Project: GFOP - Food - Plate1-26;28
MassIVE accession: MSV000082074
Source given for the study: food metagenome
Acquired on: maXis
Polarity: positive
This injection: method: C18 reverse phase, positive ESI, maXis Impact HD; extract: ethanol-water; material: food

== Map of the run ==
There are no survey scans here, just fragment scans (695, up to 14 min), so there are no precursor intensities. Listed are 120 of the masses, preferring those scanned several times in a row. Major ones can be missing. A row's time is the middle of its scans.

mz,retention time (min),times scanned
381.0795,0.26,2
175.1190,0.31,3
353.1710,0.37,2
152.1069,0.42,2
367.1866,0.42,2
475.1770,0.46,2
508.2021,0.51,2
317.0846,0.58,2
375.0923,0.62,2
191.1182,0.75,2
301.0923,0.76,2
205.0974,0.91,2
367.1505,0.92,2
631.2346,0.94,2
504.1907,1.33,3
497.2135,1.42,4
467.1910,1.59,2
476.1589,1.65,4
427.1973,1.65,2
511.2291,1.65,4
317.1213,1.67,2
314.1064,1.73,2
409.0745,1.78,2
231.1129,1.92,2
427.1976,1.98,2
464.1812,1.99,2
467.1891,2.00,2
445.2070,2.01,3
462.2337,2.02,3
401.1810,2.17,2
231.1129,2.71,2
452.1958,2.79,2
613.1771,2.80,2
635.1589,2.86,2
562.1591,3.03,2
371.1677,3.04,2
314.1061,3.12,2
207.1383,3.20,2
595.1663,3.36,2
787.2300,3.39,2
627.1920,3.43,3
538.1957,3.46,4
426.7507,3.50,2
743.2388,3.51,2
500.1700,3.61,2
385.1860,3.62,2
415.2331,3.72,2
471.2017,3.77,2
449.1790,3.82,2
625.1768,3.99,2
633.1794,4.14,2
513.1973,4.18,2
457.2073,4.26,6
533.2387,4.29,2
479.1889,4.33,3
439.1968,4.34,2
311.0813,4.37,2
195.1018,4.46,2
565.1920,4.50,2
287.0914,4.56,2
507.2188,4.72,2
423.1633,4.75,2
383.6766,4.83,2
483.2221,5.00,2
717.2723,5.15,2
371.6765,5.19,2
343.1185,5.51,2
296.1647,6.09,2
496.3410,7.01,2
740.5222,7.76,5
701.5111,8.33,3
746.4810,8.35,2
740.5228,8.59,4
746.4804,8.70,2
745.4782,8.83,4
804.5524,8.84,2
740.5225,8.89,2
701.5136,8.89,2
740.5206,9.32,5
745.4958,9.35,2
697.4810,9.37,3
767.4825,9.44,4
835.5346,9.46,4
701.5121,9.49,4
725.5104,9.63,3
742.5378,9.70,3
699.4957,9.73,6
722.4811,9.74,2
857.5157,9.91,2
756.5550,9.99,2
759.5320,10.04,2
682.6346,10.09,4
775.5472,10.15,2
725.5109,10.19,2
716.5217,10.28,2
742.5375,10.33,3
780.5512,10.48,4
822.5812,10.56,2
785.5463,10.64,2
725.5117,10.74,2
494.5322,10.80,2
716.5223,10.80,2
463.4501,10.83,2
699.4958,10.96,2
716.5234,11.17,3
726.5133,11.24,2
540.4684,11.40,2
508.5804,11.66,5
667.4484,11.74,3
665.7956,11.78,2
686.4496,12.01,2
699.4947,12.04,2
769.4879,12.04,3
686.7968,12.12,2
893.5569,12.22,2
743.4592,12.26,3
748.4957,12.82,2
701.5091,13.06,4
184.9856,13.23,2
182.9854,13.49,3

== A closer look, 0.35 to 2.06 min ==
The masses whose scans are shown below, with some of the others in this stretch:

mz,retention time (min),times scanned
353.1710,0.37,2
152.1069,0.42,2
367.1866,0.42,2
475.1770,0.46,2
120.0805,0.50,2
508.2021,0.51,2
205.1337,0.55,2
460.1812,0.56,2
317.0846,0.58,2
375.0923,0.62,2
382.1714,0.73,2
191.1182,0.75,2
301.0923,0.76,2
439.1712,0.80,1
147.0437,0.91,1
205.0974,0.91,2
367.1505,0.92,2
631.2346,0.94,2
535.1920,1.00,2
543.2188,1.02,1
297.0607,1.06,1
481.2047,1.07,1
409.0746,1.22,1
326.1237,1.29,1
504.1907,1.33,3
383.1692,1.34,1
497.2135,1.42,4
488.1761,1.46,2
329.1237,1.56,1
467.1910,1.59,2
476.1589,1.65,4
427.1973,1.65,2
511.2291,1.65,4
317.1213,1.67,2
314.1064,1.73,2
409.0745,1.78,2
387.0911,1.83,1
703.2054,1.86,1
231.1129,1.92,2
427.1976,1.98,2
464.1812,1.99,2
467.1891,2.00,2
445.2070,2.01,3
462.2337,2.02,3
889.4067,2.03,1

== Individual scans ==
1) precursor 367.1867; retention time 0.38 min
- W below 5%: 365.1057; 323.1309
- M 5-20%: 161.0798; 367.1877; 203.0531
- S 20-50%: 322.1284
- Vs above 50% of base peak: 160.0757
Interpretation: Mass differences fit C2H7N to 322.1284. Fragments: 322.1284 C16H20NO6+, 160.0757 C10H10NO+. Tentatively CN(C)CCc1c[nH]c2ccc(OC3OC(CO)C(O)C(O)C3O)cc12 or a related isomer (C18H26N2O6, [M+H]+). Confidence 0.54.

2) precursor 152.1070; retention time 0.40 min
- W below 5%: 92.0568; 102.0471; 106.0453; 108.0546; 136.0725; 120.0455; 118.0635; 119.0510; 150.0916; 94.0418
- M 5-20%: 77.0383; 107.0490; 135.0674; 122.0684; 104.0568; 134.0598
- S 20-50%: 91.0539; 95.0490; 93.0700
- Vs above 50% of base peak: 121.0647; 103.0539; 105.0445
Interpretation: Peaks explained: 121.0647 C8H9O+, 103.0539 C8H7+. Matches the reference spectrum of N-Methyltyramine. Formula C9H13NO, ion [M+H]+, structure CNCCc1ccc(O)cc1. Compound class: Benzenoids > Benzene and substituted derivatives.

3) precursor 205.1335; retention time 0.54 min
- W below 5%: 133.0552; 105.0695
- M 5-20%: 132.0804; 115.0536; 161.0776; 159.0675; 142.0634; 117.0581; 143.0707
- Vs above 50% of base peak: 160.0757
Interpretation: Mass differences fit C2H7N to 160.0757. Fragment formulas: 160.0757 C10H10NO+, 132.0804 C9H10N+, 115.0536 C9H7+. C12H17N2O+; most likely C12H16N2O as [M+H]+. No structure assigned. Confidence 1.00. Likely class: Indoles and derivatives.
Ranked candidates for C12H16N2O [M+H]+:
- Psilocin, CN(C)CCc1c[nH]c2cccc(O)c12 (0.18)
- Bufotenine, CN(C)CCc1c[nH]c2ccc(O)cc12 (0.08)
- not listed (0.74)

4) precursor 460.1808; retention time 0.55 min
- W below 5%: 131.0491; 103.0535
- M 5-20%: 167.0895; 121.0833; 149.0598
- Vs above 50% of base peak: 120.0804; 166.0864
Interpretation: Assigned ions: 166.0864 C9H12NO2+, 120.0804 C8H10N+. Composition C20H30NO11+; not identified further. Confidence 1.00. Likely class: Carboxylic acids and derivatives.

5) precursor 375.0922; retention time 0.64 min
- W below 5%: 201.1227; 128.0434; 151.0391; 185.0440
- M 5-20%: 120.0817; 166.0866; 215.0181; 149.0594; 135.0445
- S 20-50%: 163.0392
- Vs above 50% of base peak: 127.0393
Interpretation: Fragments with one fitting formula: 166.0866 C9H12NO2+, 127.0393 C6H7O3+.

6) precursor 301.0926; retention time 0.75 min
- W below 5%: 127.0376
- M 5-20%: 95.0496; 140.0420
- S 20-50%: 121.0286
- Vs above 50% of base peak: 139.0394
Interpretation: Fragment formulas: 139.0394 C7H7O3+, 121.0286 C7H5O2+. C13H17O8+; most likely C13H16O8 as [M+H]+. No structure assigned. Confidence 0.98. Likely class: Organooxygen compounds.
Ranked candidates for C13H16O8 [M+H]+:
- Benzoic acid + 1O, O-Hex, O=C(O)c1ccc(OC2OC(CO)C(O)C(O)C2O)cc1 (0.10)
- 1-(4-Hydroxybenzoyl)glucose, O=C(OC1OC(CO)C(O)C(O)C1O)c1ccc(O)cc1 (0.09)
- not listed (0.81)

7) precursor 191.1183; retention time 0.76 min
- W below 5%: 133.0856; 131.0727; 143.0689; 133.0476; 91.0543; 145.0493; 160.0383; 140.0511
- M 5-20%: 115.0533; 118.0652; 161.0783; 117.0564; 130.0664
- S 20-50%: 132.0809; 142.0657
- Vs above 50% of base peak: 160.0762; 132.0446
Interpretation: Fragments: 160.0762 C10H10NO+, 142.0657 C10H8N+, 132.0809 C9H10N+, 132.0446 C8H6NO+, 118.0652 C8H8N+, 115.0533 C9H7+. C11H15N2O+; most likely C11H14N2O as [M+H]+. No structure assigned. Confidence 0.99.
Ranked candidates for C11H14N2O [M+H]+:
- 2-HO-NMT, CNCCC1C(=O)Nc2ccccc21 (0.18)
- alline, CN1CCC2(O)c3ccccc3NC12 (0.07)
- not listed (0.75)

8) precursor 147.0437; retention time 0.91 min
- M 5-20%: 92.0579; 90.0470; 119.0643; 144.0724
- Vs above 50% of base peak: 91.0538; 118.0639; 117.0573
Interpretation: Composition C9H7O2+; not identified further. Some main peaks are unassigned, so the spectrum may be mixed.

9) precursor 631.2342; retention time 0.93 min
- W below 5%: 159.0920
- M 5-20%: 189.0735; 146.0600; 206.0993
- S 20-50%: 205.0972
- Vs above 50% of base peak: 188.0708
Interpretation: Unknown.

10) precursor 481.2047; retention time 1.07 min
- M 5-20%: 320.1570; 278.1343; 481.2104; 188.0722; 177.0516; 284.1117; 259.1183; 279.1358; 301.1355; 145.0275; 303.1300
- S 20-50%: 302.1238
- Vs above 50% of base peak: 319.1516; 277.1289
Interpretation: Mass differences fit C6H10O5 to 319.1516.

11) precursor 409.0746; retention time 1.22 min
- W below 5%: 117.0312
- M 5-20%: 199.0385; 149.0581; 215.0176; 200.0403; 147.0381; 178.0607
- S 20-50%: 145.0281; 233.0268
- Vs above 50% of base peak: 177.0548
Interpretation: Assigned product ions: 233.0268 C6H10NaO8+, 215.0176 C8H7O7+, 199.0385 C12H7O3+, 177.0548 C10H9O3+, 149.0581 C7H10NaO2+, 145.0281 C9H5O2+. O-Feruloylgalactaric acid, COc1cc(C=CC(=O)OC(C(=O)O)C(O)C(O)C(O)C(=O)O)ccc1O or a close isomer (C16H18O11, [M+Na]+). Confidence 0.98. Likely class: Organooxygen compounds.
Ranked candidates for C16H18O11 [M+Na]+:
- O-Feruloylgalactaric acid, COc1cc(C=CC(=O)OC(C(=O)O)C(O)C(O)C(O)C(=O)O)ccc1O (0.43)
- not listed (0.57)

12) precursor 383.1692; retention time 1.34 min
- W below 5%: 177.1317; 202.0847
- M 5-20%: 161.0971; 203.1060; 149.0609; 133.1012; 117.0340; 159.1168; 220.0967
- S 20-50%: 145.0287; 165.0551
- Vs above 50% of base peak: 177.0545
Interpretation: Mass differences fit C6H12O6 to 203.1060. Fragments with one fitting formula: 159.1168 C12H15+, 133.1012 C10H13+.

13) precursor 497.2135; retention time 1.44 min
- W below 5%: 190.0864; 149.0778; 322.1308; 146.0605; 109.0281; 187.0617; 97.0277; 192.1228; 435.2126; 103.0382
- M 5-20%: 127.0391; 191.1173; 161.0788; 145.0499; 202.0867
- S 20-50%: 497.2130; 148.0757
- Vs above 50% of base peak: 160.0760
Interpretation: Assigned ions: 160.0760 C10H10NO+, 148.0757 C9H10NO+. C23H33N2O10+; most likely C23H32N2O10 as [M+H]+. No structure assigned. Confidence 0.98. Likely class: Saccharolipids.
Ranked candidates for C23H32N2O10 [M+H]+:
- CNCCc1c[nH]c2ccc(OC3OC(COC(=O)CC(C)(O)CC(=O)O)C(O)C(O)C3O)cc12 (in silico) (0.18)
- not listed (0.82)

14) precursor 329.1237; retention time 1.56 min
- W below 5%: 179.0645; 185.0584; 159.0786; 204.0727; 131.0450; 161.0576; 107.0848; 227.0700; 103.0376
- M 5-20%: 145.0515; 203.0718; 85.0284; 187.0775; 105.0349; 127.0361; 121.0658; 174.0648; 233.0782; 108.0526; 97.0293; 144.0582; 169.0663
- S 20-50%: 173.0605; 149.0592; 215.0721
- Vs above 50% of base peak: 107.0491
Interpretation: Mass differences fit C6H12O6 to 149.0592. Fragments with one fitting formula: 107.0491 C7H7O+, 85.0284 C4H5O2+.

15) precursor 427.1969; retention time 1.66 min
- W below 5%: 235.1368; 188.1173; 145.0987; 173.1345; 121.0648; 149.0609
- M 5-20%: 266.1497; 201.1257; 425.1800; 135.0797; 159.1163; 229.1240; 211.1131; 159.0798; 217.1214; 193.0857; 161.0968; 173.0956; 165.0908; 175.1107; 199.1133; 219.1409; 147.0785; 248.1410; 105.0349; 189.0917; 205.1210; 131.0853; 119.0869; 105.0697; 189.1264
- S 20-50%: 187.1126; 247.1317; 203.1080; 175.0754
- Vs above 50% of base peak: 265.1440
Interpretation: Fragments: 265.1440 C15H21O4+, 187.1126 C13H15O+. C21H31O9+; most likely C21H30O9 as [M+H]+. No structure assigned. Confidence 0.92.

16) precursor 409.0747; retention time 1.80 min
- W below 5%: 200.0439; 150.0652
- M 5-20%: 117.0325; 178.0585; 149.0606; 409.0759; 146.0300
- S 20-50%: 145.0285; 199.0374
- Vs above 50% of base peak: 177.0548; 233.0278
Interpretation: Fragment formulas: 199.0374 C10H8NaO3+, 177.0548 C10H9O3+, 149.0606 C9H9O2+, 145.0285 C9H5O2+, 117.0325 C8H5O+. O-Feruloylgalactaric acid, COc1cc(C=CC(=O)OC(C(=O)O)C(O)C(O)C(O)C(=O)O)ccc1O or a close isomer (C16H18O11, [M+Na]+). Confidence 0.98. Likely class: Organooxygen compounds.
Ranked candidates for C16H18O11 [M+Na]+:
- O-Feruloylgalactaric acid, COc1cc(C=CC(=O)OC(C(=O)O)C(O)C(O)C(O)C(=O)O)ccc1O (0.43)
- not listed (0.57)

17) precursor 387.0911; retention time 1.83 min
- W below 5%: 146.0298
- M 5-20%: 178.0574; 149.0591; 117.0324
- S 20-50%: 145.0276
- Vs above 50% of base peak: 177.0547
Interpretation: Elutes with scan 16, and together they fit one molecule, C16H18O11, as [M+Na]+ there and [M+H]+ here. That would make the ion C16H19O11+.

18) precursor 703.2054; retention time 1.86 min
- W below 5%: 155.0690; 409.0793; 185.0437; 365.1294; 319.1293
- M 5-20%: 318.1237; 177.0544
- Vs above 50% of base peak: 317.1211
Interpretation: Unknown.

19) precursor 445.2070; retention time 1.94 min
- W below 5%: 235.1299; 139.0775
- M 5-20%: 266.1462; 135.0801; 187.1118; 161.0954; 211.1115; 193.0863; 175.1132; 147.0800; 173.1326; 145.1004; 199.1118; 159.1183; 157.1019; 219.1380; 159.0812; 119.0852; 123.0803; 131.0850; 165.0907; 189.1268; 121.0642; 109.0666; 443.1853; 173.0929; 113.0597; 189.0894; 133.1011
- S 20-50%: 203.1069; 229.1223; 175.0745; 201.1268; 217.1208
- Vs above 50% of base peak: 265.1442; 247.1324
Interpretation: Neutral losses: C6H12O6 (a hexose) to 265.1442. [M+H]+ of C21H32O10; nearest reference CC(C=CC1(O)C2(C)COC1(C)CC(OC1OC(CO)C(O)C(O)C1O)C2)=CC(=O)O, or a close isomer.

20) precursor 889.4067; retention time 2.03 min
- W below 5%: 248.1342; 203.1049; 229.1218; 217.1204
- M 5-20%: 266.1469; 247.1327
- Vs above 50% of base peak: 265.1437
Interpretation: Elutes with scan 19, and together they fit one molecule, C21H32O10, as [M+H]+ there and [2M+H]+ here. So this ion is probably C42H65O20+.

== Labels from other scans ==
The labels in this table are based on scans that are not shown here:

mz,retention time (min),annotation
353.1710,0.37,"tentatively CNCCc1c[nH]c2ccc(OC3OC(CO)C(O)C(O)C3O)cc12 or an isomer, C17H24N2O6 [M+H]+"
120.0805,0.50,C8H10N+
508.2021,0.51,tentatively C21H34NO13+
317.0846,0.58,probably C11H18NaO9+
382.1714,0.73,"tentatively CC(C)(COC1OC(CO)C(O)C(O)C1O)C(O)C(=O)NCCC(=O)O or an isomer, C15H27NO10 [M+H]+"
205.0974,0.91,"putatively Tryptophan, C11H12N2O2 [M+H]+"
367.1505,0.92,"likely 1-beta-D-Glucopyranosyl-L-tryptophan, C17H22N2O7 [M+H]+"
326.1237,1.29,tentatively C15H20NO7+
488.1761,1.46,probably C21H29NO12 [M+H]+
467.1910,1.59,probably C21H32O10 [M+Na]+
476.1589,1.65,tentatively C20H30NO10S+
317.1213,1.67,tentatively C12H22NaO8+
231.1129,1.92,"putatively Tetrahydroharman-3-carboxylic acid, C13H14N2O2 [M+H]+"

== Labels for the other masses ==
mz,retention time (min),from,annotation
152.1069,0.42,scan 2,"putatively N-Methyltyramine, C9H13NO [M+H]+"
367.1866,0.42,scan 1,"tentatively CN(C)CCc1c[nH]c2ccc(OC3OC(CO)C(O)C(O)C3O)cc12 or an isomer, C18H26N2O6 [M+H]+"
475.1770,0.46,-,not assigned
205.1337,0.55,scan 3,probably C12H16N2O [M+H]+
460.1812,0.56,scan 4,C20H30NO11+
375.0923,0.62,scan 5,not assigned
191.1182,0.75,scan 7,probably C11H14N2O [M+H]+
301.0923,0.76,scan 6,probably C13H16O8 [M+H]+
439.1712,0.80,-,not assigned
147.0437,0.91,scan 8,probably C9H7O2+ (the spectrum may be mixed)
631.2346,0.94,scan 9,not assigned
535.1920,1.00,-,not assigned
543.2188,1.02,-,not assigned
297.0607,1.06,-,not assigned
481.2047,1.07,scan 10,not assigned
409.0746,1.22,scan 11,"O-Feruloylgalactaric acid or an isomer, C16H18O11 [M+Na]+"
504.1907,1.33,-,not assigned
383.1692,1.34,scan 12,not assigned
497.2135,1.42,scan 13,probably C23H32N2O10 [M+H]+
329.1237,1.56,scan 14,not assigned
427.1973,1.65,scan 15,probably C21H30O9 [M+H]+
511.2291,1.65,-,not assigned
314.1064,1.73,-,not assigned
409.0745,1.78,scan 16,"O-Feruloylgalactaric acid or an isomer, C16H18O11 [M+Na]+"
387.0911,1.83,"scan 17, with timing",probably [M+H]+ of the molecule that gives 409.0745 (O-Feruloylgalactaric acid or an isomer)
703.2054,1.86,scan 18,not assigned
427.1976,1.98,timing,probably [M+H-H2O]+ of the molecule that gives 445.2070 (C21H32O10)
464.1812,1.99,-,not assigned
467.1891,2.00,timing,probably [M+Na]+ of the molecule that gives 445.2070 (C21H32O10)
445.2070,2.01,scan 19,"tentatively CC(C=CC1(O)C2(C)COC1(C)CC(OC1OC(CO)C(O)C(O)C1O)C2)=CC(=O)O or an isomer, C21H32O10 [M+H]+"
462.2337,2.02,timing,probably [M+NH4]+ of the molecule that gives 445.2070 (C21H32O10)
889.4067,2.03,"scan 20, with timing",probably [2M+H]+ of the molecule that gives 445.2070 (C21H32O10)

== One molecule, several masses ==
- At 1.78 min, 2 masses probably come from one molecule, O-Feruloylgalactaric acid or an isomer (C16H18O11): 409.0745 [M+Na]+ and 387.0911 [M+H]+.
- At 2.01 min, 5 masses probably come from one molecule, tentatively CC(C=CC1(O)C2(C)COC1(C)CC(OC1OC(CO)C(O)C(O)C1O)C2)=CC(=O)O or an isomer (C21H32O10): 445.2070 [M+H]+, 467.1891 [M+Na]+, 462.2337 [M+NH4]+, 427.1976 [M+H-H2O]+ and 889.4067 [2M+H]+.